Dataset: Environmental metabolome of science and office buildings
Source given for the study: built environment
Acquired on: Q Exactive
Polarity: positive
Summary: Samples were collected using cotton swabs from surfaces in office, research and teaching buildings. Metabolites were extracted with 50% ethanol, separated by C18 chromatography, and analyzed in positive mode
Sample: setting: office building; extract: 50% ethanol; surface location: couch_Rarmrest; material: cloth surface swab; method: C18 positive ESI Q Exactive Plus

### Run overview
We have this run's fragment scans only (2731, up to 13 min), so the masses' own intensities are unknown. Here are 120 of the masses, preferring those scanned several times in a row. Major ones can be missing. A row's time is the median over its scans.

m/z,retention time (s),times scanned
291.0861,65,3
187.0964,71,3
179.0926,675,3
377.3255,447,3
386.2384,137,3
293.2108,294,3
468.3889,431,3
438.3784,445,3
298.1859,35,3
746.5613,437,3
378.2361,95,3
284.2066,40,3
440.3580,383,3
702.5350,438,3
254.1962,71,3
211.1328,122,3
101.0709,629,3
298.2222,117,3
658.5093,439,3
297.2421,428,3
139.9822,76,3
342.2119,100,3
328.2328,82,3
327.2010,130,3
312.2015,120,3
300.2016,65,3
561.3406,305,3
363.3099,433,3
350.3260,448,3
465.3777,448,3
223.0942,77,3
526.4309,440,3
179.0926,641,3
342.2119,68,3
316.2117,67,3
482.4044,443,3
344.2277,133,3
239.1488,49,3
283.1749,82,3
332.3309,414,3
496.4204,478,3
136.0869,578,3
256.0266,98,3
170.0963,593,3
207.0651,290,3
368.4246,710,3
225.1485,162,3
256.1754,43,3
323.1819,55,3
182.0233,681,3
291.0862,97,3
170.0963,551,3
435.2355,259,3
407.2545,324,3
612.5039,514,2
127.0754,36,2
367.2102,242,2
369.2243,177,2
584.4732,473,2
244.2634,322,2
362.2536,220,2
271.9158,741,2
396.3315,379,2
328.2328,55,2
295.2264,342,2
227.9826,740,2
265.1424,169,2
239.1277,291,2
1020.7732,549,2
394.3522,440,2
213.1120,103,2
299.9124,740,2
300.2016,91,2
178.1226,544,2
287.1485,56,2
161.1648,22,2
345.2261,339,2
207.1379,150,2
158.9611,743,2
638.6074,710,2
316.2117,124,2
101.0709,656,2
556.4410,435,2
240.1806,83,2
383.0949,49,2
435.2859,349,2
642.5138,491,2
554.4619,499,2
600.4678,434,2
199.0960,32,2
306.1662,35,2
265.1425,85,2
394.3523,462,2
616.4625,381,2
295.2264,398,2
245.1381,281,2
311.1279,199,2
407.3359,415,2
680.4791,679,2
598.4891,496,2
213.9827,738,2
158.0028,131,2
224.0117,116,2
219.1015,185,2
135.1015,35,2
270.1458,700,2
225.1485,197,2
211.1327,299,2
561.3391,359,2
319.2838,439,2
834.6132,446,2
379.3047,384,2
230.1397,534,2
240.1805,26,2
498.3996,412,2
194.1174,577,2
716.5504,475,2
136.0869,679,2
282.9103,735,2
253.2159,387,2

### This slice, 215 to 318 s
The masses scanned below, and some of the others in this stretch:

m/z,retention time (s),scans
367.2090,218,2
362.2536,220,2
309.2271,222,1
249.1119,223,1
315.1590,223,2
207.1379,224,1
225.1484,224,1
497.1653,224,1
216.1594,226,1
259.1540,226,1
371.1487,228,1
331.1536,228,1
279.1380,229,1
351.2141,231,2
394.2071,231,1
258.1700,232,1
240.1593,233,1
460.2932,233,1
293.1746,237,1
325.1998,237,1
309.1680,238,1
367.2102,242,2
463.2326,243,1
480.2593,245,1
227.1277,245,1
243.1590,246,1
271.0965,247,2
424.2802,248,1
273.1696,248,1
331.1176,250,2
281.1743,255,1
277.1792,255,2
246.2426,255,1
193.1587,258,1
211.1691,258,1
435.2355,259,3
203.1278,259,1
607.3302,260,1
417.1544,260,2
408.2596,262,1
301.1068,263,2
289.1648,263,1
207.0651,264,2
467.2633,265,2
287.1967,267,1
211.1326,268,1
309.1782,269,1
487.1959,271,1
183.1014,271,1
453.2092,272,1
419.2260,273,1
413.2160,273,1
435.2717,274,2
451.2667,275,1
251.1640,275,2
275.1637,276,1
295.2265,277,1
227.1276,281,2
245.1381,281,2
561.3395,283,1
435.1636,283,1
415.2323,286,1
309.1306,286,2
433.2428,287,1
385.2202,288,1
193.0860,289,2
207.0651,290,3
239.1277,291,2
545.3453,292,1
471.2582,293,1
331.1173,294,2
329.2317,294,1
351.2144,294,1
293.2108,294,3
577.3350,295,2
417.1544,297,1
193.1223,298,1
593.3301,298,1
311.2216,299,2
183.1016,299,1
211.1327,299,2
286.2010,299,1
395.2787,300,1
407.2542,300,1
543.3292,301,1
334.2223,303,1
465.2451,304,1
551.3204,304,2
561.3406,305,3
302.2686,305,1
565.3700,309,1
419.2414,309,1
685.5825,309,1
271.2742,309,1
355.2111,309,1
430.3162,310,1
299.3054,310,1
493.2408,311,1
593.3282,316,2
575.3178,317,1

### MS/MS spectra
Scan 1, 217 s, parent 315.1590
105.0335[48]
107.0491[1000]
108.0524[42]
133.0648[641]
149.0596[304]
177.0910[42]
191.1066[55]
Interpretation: [M+H]+ of C19H22O4. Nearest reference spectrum Platyphyllonol, O=C(CCc1ccc(O)cc1)CC(O)CCc1ccc(O)cc1; the fit is partial, so an isomer is as likely. (Diarylheptanoids).
Fragment ions:
  107.0491: C7H7O+
  133.0648: C9H9O+

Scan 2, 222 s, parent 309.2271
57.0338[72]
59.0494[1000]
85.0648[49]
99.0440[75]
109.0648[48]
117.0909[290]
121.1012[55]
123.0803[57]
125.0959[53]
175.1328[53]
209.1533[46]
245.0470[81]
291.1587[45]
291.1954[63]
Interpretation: Ion C15H33O6+, likely [M+H]+ of C15H32O6; structure open. Confidence 0.99. Class: Organooxygen compounds.
Fragment ions:
  57.0338: C3H5O+
  59.0494: C3H7O+
  85.0648: C5H9O+
  99.0440: C5H7O2+
  109.0648: C7H9O+
  117.0909: C6H13O2+
  121.1012: C9H13+
  123.0803: C8H11O+
  125.0959: C8H13O+
  175.1328: C9H19O3+
  209.1533: C13H21O2+
Chance of each structure for C15H32O6 [M+H]+:
  PPG (5), CC(O)COC(C)COC(C)COC(C)COC(C)CO: 0.12
  not listed: 0.88

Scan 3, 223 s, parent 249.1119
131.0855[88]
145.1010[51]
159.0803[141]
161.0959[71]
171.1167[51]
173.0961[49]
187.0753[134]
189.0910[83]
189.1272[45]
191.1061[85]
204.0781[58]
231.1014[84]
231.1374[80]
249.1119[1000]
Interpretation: Composition C14H17O4+; not identified further. Confidence 1.00.
Fragment ions:
  131.0855: C10H11+
  145.1010: C11H13+
  159.0803: C11H11O+ (loss of C3H6O3)
  161.0959: C11H13O+ (loss of C3H4O3)
  171.1167: C13H15+ (loss of CH2O4)
  173.0961: C12H13O+ (loss of C2H4O3)
  187.0753: C12H11O2+ (loss of C2H6O2)
  189.0910: C12H13O2+ (loss of C2H4O2)
  191.1061: C12H15O2+ (loss of C2H2O2)
  204.0781: C12H12O3+•
  231.1014: C14H15O3+ (loss of H2O)
  249.1119: precursor

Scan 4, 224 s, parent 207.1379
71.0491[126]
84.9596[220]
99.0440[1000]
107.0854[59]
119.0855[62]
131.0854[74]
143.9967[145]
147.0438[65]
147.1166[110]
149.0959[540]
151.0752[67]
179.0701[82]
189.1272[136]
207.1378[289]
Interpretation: Composition C13H19O2+; not identified further. Confidence 1.00.
Fragment ions:
  71.0491: C4H7O+
  99.0440: C5H7O2+
  107.0854: C8H11+
  119.0855: C9H11+ (loss of C4H8O2)
  131.0854: C10H11+ (loss of C3H8O2)
  147.1166: C11H15+ (loss of C2H4O2)
  149.0959: C10H13O+ (loss of C3H6O)
  151.0752: C9H11O2+ (loss of C4H8)
  189.1272: C13H17O+ (loss of H2O)
  207.1378: precursor

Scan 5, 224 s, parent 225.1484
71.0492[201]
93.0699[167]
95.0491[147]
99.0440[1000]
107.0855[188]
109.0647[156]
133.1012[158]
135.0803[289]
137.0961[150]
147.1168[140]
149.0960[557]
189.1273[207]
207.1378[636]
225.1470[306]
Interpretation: Ion C13H21O3+, likely [M+H]+ of C13H20O3; structure open. Confidence 0.91.
Fragment ions:
  71.0492: C4H7O+
  93.0699: C7H9+
  95.0491: C6H7O+
  99.0440: C5H7O2+
  107.0855: C8H11+
  109.0647: C7H9O+
  133.1012: C10H13+ (loss of C3H8O3)
  135.0803: C9H11O+ (loss of C4H10O2)
  137.0961: C9H13O+ (loss of C4H8O2)
  147.1168: C11H15+ (loss of C2H6O3)
  149.0960: C10H13O+ (loss of C3H8O2)
  189.1273: C13H17O+ (loss of 2 H2O)
  207.1378: C13H19O2+ (loss of H2O)
  225.1470: precursor

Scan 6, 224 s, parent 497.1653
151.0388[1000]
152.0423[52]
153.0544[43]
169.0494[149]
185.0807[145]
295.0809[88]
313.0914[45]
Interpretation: Composition C23H29O12+; not identified further. Confidence 1.00.
Fragment ions:
  151.0388: C8H7O3+
  153.0544: C8H9O3+
  169.0494: C8H9O4+
  185.0807: C9H13O4+
  295.0809: C14H15O7+
  313.0914: C14H17O8+

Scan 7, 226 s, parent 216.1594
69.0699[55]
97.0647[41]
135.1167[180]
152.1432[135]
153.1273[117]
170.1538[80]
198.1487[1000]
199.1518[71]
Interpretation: Level 3: related to the [M+H]+ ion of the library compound, CCCC(C)CC(CN)CC(=O)O, with +CO (+27.9949 Da). So [M+H]+ of C11H21NO3. The scaffold is a hypothesis.
Fragment ions:
  69.0699: C5H9+
  97.0647: C6H9O+
  135.1167: C10H15+
  152.1432: C10H18N+ (loss of CH2O2 + H2O)
  153.1273: C10H17O+ (loss of CH5NO2)
  170.1538: C10H20NO+ (loss of CH2O2)
  198.1487: C11H20NO2+ (loss of H2O)

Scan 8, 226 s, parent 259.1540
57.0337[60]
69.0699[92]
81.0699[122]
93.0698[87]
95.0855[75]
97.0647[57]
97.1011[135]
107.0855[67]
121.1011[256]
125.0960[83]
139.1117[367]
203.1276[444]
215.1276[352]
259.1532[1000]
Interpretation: Tentative composition C13H23O5+. Confidence 0.56.
Fragment ions:
  57.0337: C3H5O+
  69.0699: C5H9+
  81.0699: C6H9+
  93.0698: C7H9+
  95.0855: C7H11+
  97.0647: C6H9O+
  97.1011: C7H13+
  107.0855: C8H11+
  121.1011: C9H13+
  125.0960: C8H13O+
  139.1117: C9H15O+
  203.1276: C10H19O4+ (loss of C3H4O)
  215.1276: C11H19O4+ (loss of C2H4O)
  259.1532: precursor
Chance of each structure for C13H22O5 [M+H]+:
  10-(oxiran-2-ylmethoxy)-10-oxodecanoic acid, O=C(O)CCCCCCCCC(=O)OCC1CO1: 0.21
  not listed: 0.79

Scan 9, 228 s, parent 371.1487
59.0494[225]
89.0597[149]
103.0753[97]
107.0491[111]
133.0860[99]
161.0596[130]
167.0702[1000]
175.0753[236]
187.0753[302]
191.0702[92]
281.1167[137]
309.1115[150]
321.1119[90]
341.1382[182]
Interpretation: Composition C21H23O6+; not identified further. Confidence 0.95.
Fragment ions:
  59.0494: C3H7O+
  103.0753: C5H11O2+
  107.0491: C7H7O+
  161.0596: C10H9O2+
  167.0702: C9H11O3+
  175.0753: C11H11O2+
  187.0753: C12H11O2+
  191.0702: C11H11O3+
  281.1167: C18H17O3+ (loss of C3H6O3)
  309.1115: C19H17O4+ (loss of C2H6O2)
  321.1119: C20H17O4+
  341.1382: C20H21O5+ (loss of CH2O)

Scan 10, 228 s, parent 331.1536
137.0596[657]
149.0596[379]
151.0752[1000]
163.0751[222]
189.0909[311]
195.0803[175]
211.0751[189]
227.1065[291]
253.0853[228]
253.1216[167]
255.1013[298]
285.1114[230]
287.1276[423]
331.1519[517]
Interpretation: Composition C19H23O5+; not identified further. Confidence 1.00.
Fragment ions:
  137.0596: C8H9O2+
  149.0596: C9H9O2+
  151.0752: C9H11O2+
  163.0751: C10H11O2+
  189.0909: C12H13O2+
  195.0803: C14H11O+
  211.0751: C14H11O2+
  227.1065: C15H15O2+
  253.0853: C16H13O3+
  253.1216: C17H17O2+ (loss of C2H6O3)
  255.1013: C16H15O3+ (loss of C3H8O2)
  285.1114: C17H17O4+ (loss of C2H6O)
  287.1276: C17H19O4+ (loss of C2H4O)
  331.1519: precursor

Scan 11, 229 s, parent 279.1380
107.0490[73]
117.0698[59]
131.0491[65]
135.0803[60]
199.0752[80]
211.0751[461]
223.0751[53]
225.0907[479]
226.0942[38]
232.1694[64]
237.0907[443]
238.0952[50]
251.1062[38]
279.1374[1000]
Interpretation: Composition C19H19O2+; not identified further. Confidence 0.99.
Fragment ions:
  107.0490: C7H7O+
  117.0698: C9H9+
  131.0491: C9H7O+
  135.0803: C9H11O+
  199.0752: C13H11O2+ (loss of C6H8)
  211.0751: C14H11O2+ (loss of C5H8)
  223.0751: C15H11O2+ (loss of C4H8)
  225.0907: C15H13O2+ (loss of C4H6)
  237.0907: C16H13O2+ (loss of C3H6)
  251.1062: C17H15O2+ (loss of C2H4)
  279.1374: precursor

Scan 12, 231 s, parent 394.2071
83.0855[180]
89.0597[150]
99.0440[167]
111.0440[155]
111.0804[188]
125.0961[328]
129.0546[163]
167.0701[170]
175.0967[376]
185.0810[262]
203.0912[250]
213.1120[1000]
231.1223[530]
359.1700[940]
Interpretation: Ion C17H32NO9+, likely [M+NH4]+ of C17H28O9; structure open. Confidence 0.97.
Fragment ions:
  83.0855: C6H11+
  89.0597: C4H9O2+
  99.0440: C5H7O2+
  111.0440: C6H7O2+
  111.0804: C7H11O+
  125.0961: C8H13O+
  129.0546: C6H9O3+
  167.0701: C9H11O3+
  175.0967: C8H15O4+
  185.0810: C9H13O4+
  203.0912: C9H15O5+
  213.1120: C11H17O4+
  231.1223: C11H19O5+
  359.1700: C17H27O8+ (loss of H2O + NH3)

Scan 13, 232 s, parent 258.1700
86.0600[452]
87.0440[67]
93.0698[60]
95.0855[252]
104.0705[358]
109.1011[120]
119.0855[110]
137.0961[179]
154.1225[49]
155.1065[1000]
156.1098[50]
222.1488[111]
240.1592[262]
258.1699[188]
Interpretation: Ion C13H24NO4+, likely [M+H]+ of C13H23NO4; structure open. Confidence 0.89.
Fragment ions:
  86.0600: C4H8NO+
  87.0440: C4H7O2+
  93.0698: C7H9+
  95.0855: C7H11+
  104.0705: C4H10NO2+
  109.1011: C8H13+
  119.0855: C9H11+
  137.0961: C9H13O+
  154.1225: C9H16NO+
  155.1065: C9H15O2+
  222.1488: C13H20NO2+ (loss of 2 H2O)
  240.1592: C13H22NO3+ (loss of H2O)
  258.1699: precursor

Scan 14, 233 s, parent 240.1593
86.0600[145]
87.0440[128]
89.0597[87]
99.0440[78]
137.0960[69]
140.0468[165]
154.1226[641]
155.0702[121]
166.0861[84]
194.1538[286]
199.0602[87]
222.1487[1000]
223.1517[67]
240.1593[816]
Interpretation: Comes out with scan 13, and together they fit one molecule, C13H23NO4, as [M+H]+ there and [M+H-H2O]+ here. The ion is then C13H22NO3+.
Fragment ions:
  86.0600: C4H8NO+
  87.0440: C4H7O2+
  99.0440: C5H7O2+
  137.0960: C9H13O+
  140.0468: C7H8O3+•
  154.1226: C9H16NO+ (loss of C4H6O2)
  155.0702: C8H11O3+ (loss of C5H11N)
  166.0861: C9H12NO2+ (loss of C4H10O)
  194.1538: C12H20NO+ (loss of CH2O2)
  222.1487: C13H20NO2+ (loss of H2O)
  240.1593: precursor

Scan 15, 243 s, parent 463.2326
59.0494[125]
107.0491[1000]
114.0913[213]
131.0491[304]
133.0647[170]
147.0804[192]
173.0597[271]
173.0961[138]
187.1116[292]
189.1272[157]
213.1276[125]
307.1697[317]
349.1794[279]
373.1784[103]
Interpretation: Tentatively OCC1OC(OC(CCCCc2ccc(O)cc2)CCc2ccc(O)cc2)C(O)C(O)C1O or a related isomer (C25H34O8, [M+H]+). Confidence 0.68.
Fragment ions:
  59.0494: C3H7O+
  107.0491: C7H7O+
  131.0491: C9H7O+
  133.0647: C9H9O+
  147.0804: C10H11O+
  173.0597: C11H9O2+
  173.0961: C12H13O+
  187.1116: C13H15O+
  189.1272: C13H17O+
  213.1276: C15H17O+
  349.1794: C23H25O3+
  373.1784: C25H25O3+

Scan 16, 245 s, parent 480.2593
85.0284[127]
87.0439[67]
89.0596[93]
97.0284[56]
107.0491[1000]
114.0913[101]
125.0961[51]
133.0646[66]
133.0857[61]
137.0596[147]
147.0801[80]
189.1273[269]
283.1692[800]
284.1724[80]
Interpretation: Elutes with scan 15, and the two masses fit one molecule, C25H34O8, as [M+H]+ there and [M+NH4]+ here. So this ion is probably C25H38NO8+.
Fragment ions:
  85.0284: C4H5O2+
  87.0439: C4H7O2+
  89.0596: C4H9O2+
  97.0284: C5H5O2+
  107.0491: C7H7O+
  125.0961: C8H13O+
  133.0646: C9H9O+
  133.0857: C6H13O3+
  137.0596: C8H9O2+
  147.0801: C10H11O+
  189.1273: C13H17O+
  283.1692: C19H23O2+

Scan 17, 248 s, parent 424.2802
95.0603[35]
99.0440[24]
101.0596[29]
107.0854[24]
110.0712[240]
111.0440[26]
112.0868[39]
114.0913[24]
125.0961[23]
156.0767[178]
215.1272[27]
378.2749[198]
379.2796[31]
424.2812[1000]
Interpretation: Ion C22H38N3O5+, likely [M+H]+ of C22H37N3O5; structure open. Confidence 0.85. Class: Carboxylic acids and derivatives.
Fragment ions:
  95.0603: C5H7N2+
  99.0440: C5H7O2+
  101.0596: C5H9O2+
  107.0854: C8H11+
  110.0712: C5H8N3+
  111.0440: C6H7O2+
  112.0868: C5H10N3+
  114.0913: C6H12NO+
  125.0961: C8H13O+
  156.0767: C6H10N3O2+
  215.1272: C11H19O4+
  378.2749: C21H36N3O3+ (loss of CH2O2)
  424.2812: precursor
Chance of each structure for C22H37N3O5 [M+H]+:
  O=C(O)CCCCCCCCCCCCCCC(=O)NC(Cc1cnc[nH]1)C(=O)O (in silico): 0.20
  not listed: 0.80

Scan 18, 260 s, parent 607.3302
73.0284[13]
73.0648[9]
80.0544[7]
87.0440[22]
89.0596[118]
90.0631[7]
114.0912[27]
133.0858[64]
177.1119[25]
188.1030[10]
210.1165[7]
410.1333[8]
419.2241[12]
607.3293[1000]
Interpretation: Ion C27H52NaO13+, likely [M+Na]+ of C27H52O13; structure open. Another ion of the same compound would help confirm this. Confidence 0.92.
Fragment ions:
  73.0284: C3H5O2+
  73.0648: C4H9O+
  87.0440: C4H7O2+
  89.0596: C4H9O2+
  133.0858: C6H13O3+
  177.1119: C8H17O4+
  419.2241: C18H36NaO9+
  607.3293: precursor

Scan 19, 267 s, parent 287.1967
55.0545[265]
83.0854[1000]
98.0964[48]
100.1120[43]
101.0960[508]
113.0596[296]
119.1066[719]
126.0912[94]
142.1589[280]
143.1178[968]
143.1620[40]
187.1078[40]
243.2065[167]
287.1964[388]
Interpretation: Tentative composition C14H27N2O4+. Confidence 0.82.
Fragment ions:
  55.0545: C4H7+
  83.0854: C6H11+
  98.0964: C6H12N+
  100.1120: C6H14N+
  101.0960: C6H13O+
  113.0596: C6H9O2+
  119.1066: C6H15O2+
  126.0912: C7H12NO+
  142.1589: C9H20N+
  143.1178: C7H15N2O+
  187.1078: C8H15N2O3+
  243.2065: C13H27N2O2+ (loss of CO2)
  287.1964: precursor

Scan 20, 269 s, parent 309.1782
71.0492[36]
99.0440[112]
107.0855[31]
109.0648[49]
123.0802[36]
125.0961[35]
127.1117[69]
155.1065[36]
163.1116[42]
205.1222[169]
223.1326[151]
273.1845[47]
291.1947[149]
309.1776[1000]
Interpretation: Tentative composition C14H26N2NaO4+. Another ion of the same compound would help confirm this. Confidence 0.80.
Fragment ions:
  71.0492: C4H7O+
  99.0440: C5H7O2+
  107.0855: C8H11+
  109.0648: C7H9O+
  123.0802: C8H11O+
  125.0961: C8H13O+
  127.1117: C8H15O+
  155.1065: C9H15O2+
  163.1116: C11H15O+
  205.1222: C13H17O2+
  223.1326: C13H19O3+
  309.1776: precursor

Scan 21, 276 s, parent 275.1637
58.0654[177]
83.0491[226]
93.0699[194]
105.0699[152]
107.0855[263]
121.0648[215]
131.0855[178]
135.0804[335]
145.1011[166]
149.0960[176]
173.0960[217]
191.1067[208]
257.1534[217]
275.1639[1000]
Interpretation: Composition C17H23O3+; not identified further. Confidence 1.00.
Fragment ions:
  83.0491: C5H7O+
  93.0699: C7H9+
  105.0699: C8H9+
  107.0855: C8H11+
  121.0648: C8H9O+
  131.0855: C10H11+
  135.0804: C9H11O+
  145.1011: C11H13+
  149.0960: C10H13O+
  173.0960: C12H13O+
  191.1067: C12H15O2+ (loss of C5H8O)
  257.1534: C17H21O2+ (loss of H2O)
  275.1639: precursor

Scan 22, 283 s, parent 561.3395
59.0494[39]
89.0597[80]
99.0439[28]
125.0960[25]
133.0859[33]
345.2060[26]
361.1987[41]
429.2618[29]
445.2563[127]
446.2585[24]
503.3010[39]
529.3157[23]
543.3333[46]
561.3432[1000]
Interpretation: Fragments with one fitting formula: 133.0859 C6H13O3+, 125.0960 C8H13O+, 99.0439 C5H7O2+, 89.0597 C4H9O2+, 59.0494 C3H7O+. Often a marker: 133.0859 (polyethylene glycol unit), 89.0597 (polyethylene glycol unit); isomers are possible. No formula scored well. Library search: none.

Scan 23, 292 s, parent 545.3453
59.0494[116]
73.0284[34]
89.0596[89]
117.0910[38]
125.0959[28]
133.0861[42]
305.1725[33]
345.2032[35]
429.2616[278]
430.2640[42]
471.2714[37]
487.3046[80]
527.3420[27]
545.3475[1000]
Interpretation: Ion C30H50NaO7+, likely [M+Na]+ of C30H50O7; structure open. Confidence 0.92.
Fragment ions:
  59.0494: C3H7O+
  73.0284: C3H5O2+
  117.0910: C6H13O2+
  125.0959: C8H13O+
  305.1725: C16H26NaO4+
  345.2032: C19H30NaO4+
  429.2616: C24H38NaO5+
  471.2714: C26H40NaO6+ (loss of C4H10O)
  545.3475: precursor

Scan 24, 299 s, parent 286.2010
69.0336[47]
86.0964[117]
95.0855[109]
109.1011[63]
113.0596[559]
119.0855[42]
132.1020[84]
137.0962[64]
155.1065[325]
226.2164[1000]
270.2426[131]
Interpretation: Composition C15H28NO4+; not identified further. This scan alone may not settle the call. Confidence 0.97.
Fragment ions:
  69.0336: C4H5O+
  86.0964: C5H12N+
  95.0855: C7H11+
  109.1011: C8H13+
  113.0596: C6H9O2+
  119.0855: C9H11+
  132.1020: C6H14NO2+
  137.0962: C9H13O+
  155.1065: C9H15O2+

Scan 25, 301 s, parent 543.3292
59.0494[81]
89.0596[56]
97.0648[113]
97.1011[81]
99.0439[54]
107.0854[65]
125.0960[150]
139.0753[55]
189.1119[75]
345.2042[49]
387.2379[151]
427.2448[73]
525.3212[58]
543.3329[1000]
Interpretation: Candidate ion formulas, none certain: C32H47O7+ 0.59; C30H48NaO7+ 0.33. Assuming C32H47O7+: fragment formulas: 525.3212 C32H45O6+, 387.2379 C20H35O7+, 189.1119 C9H17O4+, 139.0753 C8H11O2+, 125.0960 C8H13O+, 107.0854 C8H11+, 99.0439 C5H7O2+, 97.1011 C7H13+, 97.0648 C6H9O+, 59.0494 C3H7O+. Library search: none.

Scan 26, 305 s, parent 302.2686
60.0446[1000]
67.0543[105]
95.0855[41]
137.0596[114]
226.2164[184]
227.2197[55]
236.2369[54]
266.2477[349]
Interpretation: Composition C17H36NO3+; not identified further. Confidence 1.00.
Fragment ions:
  60.0446: C2H6NO+
  67.0543: C5H7+
  95.0855: C7H11+
  226.2164: C14H28NO+ (loss of C3H8O2)
  236.2369: C16H30N+
  266.2477: C17H32NO+ (loss of 2 H2O)

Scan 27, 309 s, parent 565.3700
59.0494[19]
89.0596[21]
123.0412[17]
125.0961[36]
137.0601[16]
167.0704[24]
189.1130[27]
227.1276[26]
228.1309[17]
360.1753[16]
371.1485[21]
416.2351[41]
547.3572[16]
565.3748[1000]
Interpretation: Fragments with one fitting formula: 167.0704 C9H11O3+, 137.0601 C8H9O2+, 125.0961 C8H13O+, 89.0596 C4H9O2+, 59.0494 C3H7O+. Often a marker: 89.0596 (polyethylene glycol unit); isomers are possible. No formula scored well. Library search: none.

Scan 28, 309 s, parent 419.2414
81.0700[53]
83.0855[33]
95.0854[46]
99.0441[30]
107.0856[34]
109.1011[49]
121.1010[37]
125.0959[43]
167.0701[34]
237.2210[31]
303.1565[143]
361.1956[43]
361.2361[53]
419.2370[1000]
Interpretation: Fragments with one fitting formula: 125.0959 C8H13O+, 121.1010 C9H13+, 109.1011 C8H13+, 107.0856 C8H11+, 99.0441 C5H7O2+, 95.0854 C7H11+, 83.0855 C6H11+, 81.0700 C6H9+. No formula scored well. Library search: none.

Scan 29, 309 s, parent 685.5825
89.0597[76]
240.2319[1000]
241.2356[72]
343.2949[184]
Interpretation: Composition C38H77N4O6+; not identified further. Confidence 0.97.
Fragment ions:
  240.2319: C15H30NO+
  343.2949: C19H39N2O3+

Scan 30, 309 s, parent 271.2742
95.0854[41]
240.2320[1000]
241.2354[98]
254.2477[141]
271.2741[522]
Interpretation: Tentatively N-[3-(methylamino)propyl]dodecanamide, CCCCCCCCCCCC(=O)NCCCNC or a related isomer (C16H34N2O, [M+H]+). Confidence 0.65.
Fragment ions:
  95.0854: C7H11+
  240.2320: C15H30NO+ (loss of CH5N)
  254.2477: C16H32NO+ (loss of NH3)
  271.2741: precursor

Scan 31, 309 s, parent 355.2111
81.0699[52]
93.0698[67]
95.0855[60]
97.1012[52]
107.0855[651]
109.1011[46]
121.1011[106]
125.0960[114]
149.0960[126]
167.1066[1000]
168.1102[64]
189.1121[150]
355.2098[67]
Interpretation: Ion C19H31O6+, likely [M+H]+ of C19H30O6; structure open. Confidence 0.88.
Fragment ions:
  81.0699: C6H9+
  93.0698: C7H9+
  95.0855: C7H11+
  97.1012: C7H13+
  107.0855: C8H11+
  109.1011: C8H13+
  121.1011: C9H13+
  125.0960: C8H13O+
  149.0960: C10H13O+
  167.1066: C10H15O2+
  189.1121: C9H17O4+
  355.2098: precursor

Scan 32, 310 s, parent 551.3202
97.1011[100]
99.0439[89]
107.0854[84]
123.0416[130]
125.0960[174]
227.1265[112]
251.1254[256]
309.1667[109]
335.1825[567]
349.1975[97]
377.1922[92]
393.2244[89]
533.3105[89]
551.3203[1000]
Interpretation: Tentative composition C28H48NaO9+. This scan alone may not settle the call. Confidence 0.73.
Fragment ions:
  97.1011: C7H13+
  99.0439: C5H7O2+
  107.0854: C8H11+
  123.0416: C5H8NaO2+
  125.0960: C8H13O+
  251.1254: C12H20NaO4+
  309.1667: C15H26NaO5+
  335.1825: C17H28NaO5+
  349.1975: C18H30NaO5+
  377.1922: C19H30NaO6+
  393.2244: C20H34NaO6+
  551.3203: precursor

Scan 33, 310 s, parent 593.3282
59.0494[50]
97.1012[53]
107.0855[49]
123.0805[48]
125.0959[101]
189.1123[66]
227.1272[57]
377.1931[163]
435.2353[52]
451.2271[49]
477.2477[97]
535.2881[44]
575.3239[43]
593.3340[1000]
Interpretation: Fragments with one fitting formula: 125.0959 C8H13O+, 123.0805 C8H11O+, 107.0855 C8H11+, 97.1012 C7H13+, 59.0494 C3H7O+. No formula scored well. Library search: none.

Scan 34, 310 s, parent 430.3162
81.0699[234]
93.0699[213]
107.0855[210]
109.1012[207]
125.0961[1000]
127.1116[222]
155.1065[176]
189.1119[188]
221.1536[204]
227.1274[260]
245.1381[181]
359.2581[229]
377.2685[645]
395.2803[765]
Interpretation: Ion C23H44NO6+, likely [M+NH4]+ of C23H40O6; structure open. Confidence 0.89.
Fragment ions:
  81.0699: C6H9+
  93.0699: C7H9+
  107.0855: C8H11+
  109.1012: C8H13+
  125.0961: C8H13O+
  127.1116: C8H15O+
  155.1065: C9H15O2+
  189.1119: C9H17O4+
  221.1536: C14H21O2+
  227.1274: C12H19O4+
  245.1381: C12H21O5+
  359.2581: C23H35O3+
  377.2685: C23H37O4+ (loss of 2 H2O + NH3)
  395.2803: C23H39O5+ (loss of H2O + NH3)

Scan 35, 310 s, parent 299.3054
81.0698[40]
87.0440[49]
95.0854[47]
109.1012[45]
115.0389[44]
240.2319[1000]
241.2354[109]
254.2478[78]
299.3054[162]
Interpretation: Ion C18H39N2O+, likely [M]+ of C18H39N2O; structure open. Confidence 0.95.
Fragment ions:
  81.0698: C6H9+
  95.0854: C7H11+
  109.1012: C8H13+
  240.2319: C15H30NO+ (loss of C3H9N)
  254.2478: C16H32NO+ (loss of C2H7N)
  299.3054: precursor
Chance of each structure for C18H39N2O [M]+:
  3-(dodecanoylamino)propyl-trimethylazanium, CCCCCCCCCCCC(=O)NCCC[N+](C)(C)C: 0.43
  not listed: 0.57

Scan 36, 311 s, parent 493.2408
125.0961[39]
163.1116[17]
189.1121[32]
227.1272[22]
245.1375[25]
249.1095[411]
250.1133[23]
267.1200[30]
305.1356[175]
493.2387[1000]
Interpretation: Ion C24H38NaO9+, likely [M+Na]+ of C24H38O9; structure open. Confidence 0.85.
Fragment ions:
  125.0961: C8H13O+
  163.1116: C11H15O+
  189.1121: C9H17O4+
  227.1272: C12H19O4+
  245.1375: C12H21O5+
  249.1095: C12H18NaO4+
  267.1200: C12H20NaO5+
  305.1356: C15H22NaO5+
  493.2387: precursor

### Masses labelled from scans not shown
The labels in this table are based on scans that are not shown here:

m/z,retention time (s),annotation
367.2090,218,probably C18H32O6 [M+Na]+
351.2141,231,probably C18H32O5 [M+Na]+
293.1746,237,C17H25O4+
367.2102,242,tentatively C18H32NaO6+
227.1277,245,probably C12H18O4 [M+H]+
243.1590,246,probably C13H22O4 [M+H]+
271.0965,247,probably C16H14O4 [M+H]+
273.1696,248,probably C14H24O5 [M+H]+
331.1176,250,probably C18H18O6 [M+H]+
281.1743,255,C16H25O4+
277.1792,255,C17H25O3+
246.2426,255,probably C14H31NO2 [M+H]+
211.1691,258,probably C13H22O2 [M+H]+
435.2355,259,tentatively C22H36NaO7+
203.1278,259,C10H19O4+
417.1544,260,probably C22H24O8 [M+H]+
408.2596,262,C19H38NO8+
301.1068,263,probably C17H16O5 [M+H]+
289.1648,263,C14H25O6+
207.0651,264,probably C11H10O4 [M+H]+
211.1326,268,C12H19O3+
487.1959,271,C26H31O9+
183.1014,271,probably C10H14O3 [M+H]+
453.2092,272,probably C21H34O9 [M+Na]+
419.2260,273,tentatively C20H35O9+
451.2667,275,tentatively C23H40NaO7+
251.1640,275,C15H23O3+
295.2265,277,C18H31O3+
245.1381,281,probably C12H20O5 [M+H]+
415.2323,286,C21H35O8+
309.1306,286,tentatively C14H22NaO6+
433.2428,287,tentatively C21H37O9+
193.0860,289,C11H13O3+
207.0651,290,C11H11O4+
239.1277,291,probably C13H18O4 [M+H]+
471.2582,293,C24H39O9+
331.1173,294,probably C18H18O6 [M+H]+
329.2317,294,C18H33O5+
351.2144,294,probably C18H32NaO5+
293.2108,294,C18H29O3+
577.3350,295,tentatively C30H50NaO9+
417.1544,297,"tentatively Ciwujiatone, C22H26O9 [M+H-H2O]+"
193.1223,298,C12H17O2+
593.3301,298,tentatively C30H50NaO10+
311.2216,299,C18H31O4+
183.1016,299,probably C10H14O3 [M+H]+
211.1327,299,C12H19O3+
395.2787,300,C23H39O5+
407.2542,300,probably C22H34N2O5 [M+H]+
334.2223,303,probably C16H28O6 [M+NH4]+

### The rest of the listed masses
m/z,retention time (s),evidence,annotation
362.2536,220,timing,probably [M+NH4]+ of the molecule that gives 367.2090 (C18H32O6)
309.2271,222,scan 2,probably C15H32O6 [M+H]+
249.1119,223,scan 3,C14H17O4+
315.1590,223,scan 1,"tentatively Platyphyllonol or an isomer, C19H22O4 [M+H]+"
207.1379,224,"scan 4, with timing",probably [M+H-H2O]+ of the molecule that gives 225.1484 (C13H20O3)
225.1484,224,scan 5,probably C13H20O3 [M+H]+
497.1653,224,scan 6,C23H29O12+
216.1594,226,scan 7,probably C11H21NO3 [M+H]+
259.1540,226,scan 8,tentatively C13H23O5+
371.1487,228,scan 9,C21H23O6+
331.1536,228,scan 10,C19H23O5+
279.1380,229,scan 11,C19H19O2+
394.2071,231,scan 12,probably C17H28O9 [M+NH4]+
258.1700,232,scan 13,probably C13H23NO4 [M+H]+
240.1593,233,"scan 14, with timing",probably [M+H-H2O]+ of the molecule that gives 258.1700 (C13H23NO4)
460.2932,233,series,"likely a PEG-type polymer or detergent, one of a series 44.026 Da apart in neutral mass"
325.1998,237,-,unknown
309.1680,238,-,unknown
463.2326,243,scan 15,"tentatively OCC1OC(OC(CCCCc2ccc(O)cc2)CCc2ccc(O)cc2)C(O)C(O)C1O or an isomer, C25H34O8 [M+H]+"
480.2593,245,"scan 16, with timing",probably [M+NH4]+ of the molecule that gives 463.2326 (C25H34O8)
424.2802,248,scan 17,probably C22H37N3O5 [M+H]+
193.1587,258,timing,probably [M+H-H2O]+ of the molecule that gives 211.1691 (C13H22O2)
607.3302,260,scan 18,probably C27H52O13 [M+Na]+
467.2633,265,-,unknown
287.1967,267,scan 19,tentatively C14H27N2O4+
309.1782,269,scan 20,tentatively C14H26N2NaO4+
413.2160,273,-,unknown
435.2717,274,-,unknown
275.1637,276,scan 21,C17H23O3+
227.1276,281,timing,probably [M+H-H2O]+ of the molecule that gives 245.1381 (C12H20O5)
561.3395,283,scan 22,unknown
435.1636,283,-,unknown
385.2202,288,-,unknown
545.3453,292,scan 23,probably C30H50O7 [M+Na]+
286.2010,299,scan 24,probably C15H28NO4+
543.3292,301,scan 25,unknown
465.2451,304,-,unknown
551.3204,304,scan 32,tentatively C28H48NaO9+
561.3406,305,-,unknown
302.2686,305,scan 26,C17H36NO3+
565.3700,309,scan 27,unknown
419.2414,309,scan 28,unknown
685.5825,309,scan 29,C38H77N4O6+
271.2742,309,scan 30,"tentatively N-[3-(methylamino)propyl]dodecanamide or an isomer, C16H34N2O [M+H]+, usually a lab contaminant"
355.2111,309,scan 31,probably C19H30O6 [M+H]+
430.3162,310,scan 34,probably C23H40O6 [M+NH4]+
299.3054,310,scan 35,probably C18H39N2O [M]+
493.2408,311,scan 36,probably C24H38O9 [M+Na]+
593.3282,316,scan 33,unknown
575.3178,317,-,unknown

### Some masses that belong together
- At 218 s, 2 masses probably come from one molecule, C18H32O6: 367.2090 [M+Na]+ and 362.2536 [M+NH4]+.
- At 224 s, 2 masses probably come from one molecule, C13H20O3: 225.1484 [M+H]+ and 207.1379 [M+H-H2O]+.
- At 232 s, 2 masses probably come from one molecule, C13H23NO4: 258.1700 [M+H]+ and 240.1593 [M+H-H2O]+.
- At 243 s, 2 masses probably come from one molecule, tentatively OCC1OC(OC(CCCCc2ccc(O)cc2)CCc2ccc(O)cc2)C(O)C(O)C1O or an isomer (C25H34O8): 463.2326 [M+H]+ and 480.2593 [M+NH4]+.
- At 258 s, 2 masses probably come from one molecule, C13H22O2: 211.1691 [M+H]+ and 193.1587 [M+H-H2O]+.
- At 281 s, 2 masses probably come from one molecule, C12H20O5: 245.1381 [M+H]+ and 227.1276 [M+H-H2O]+.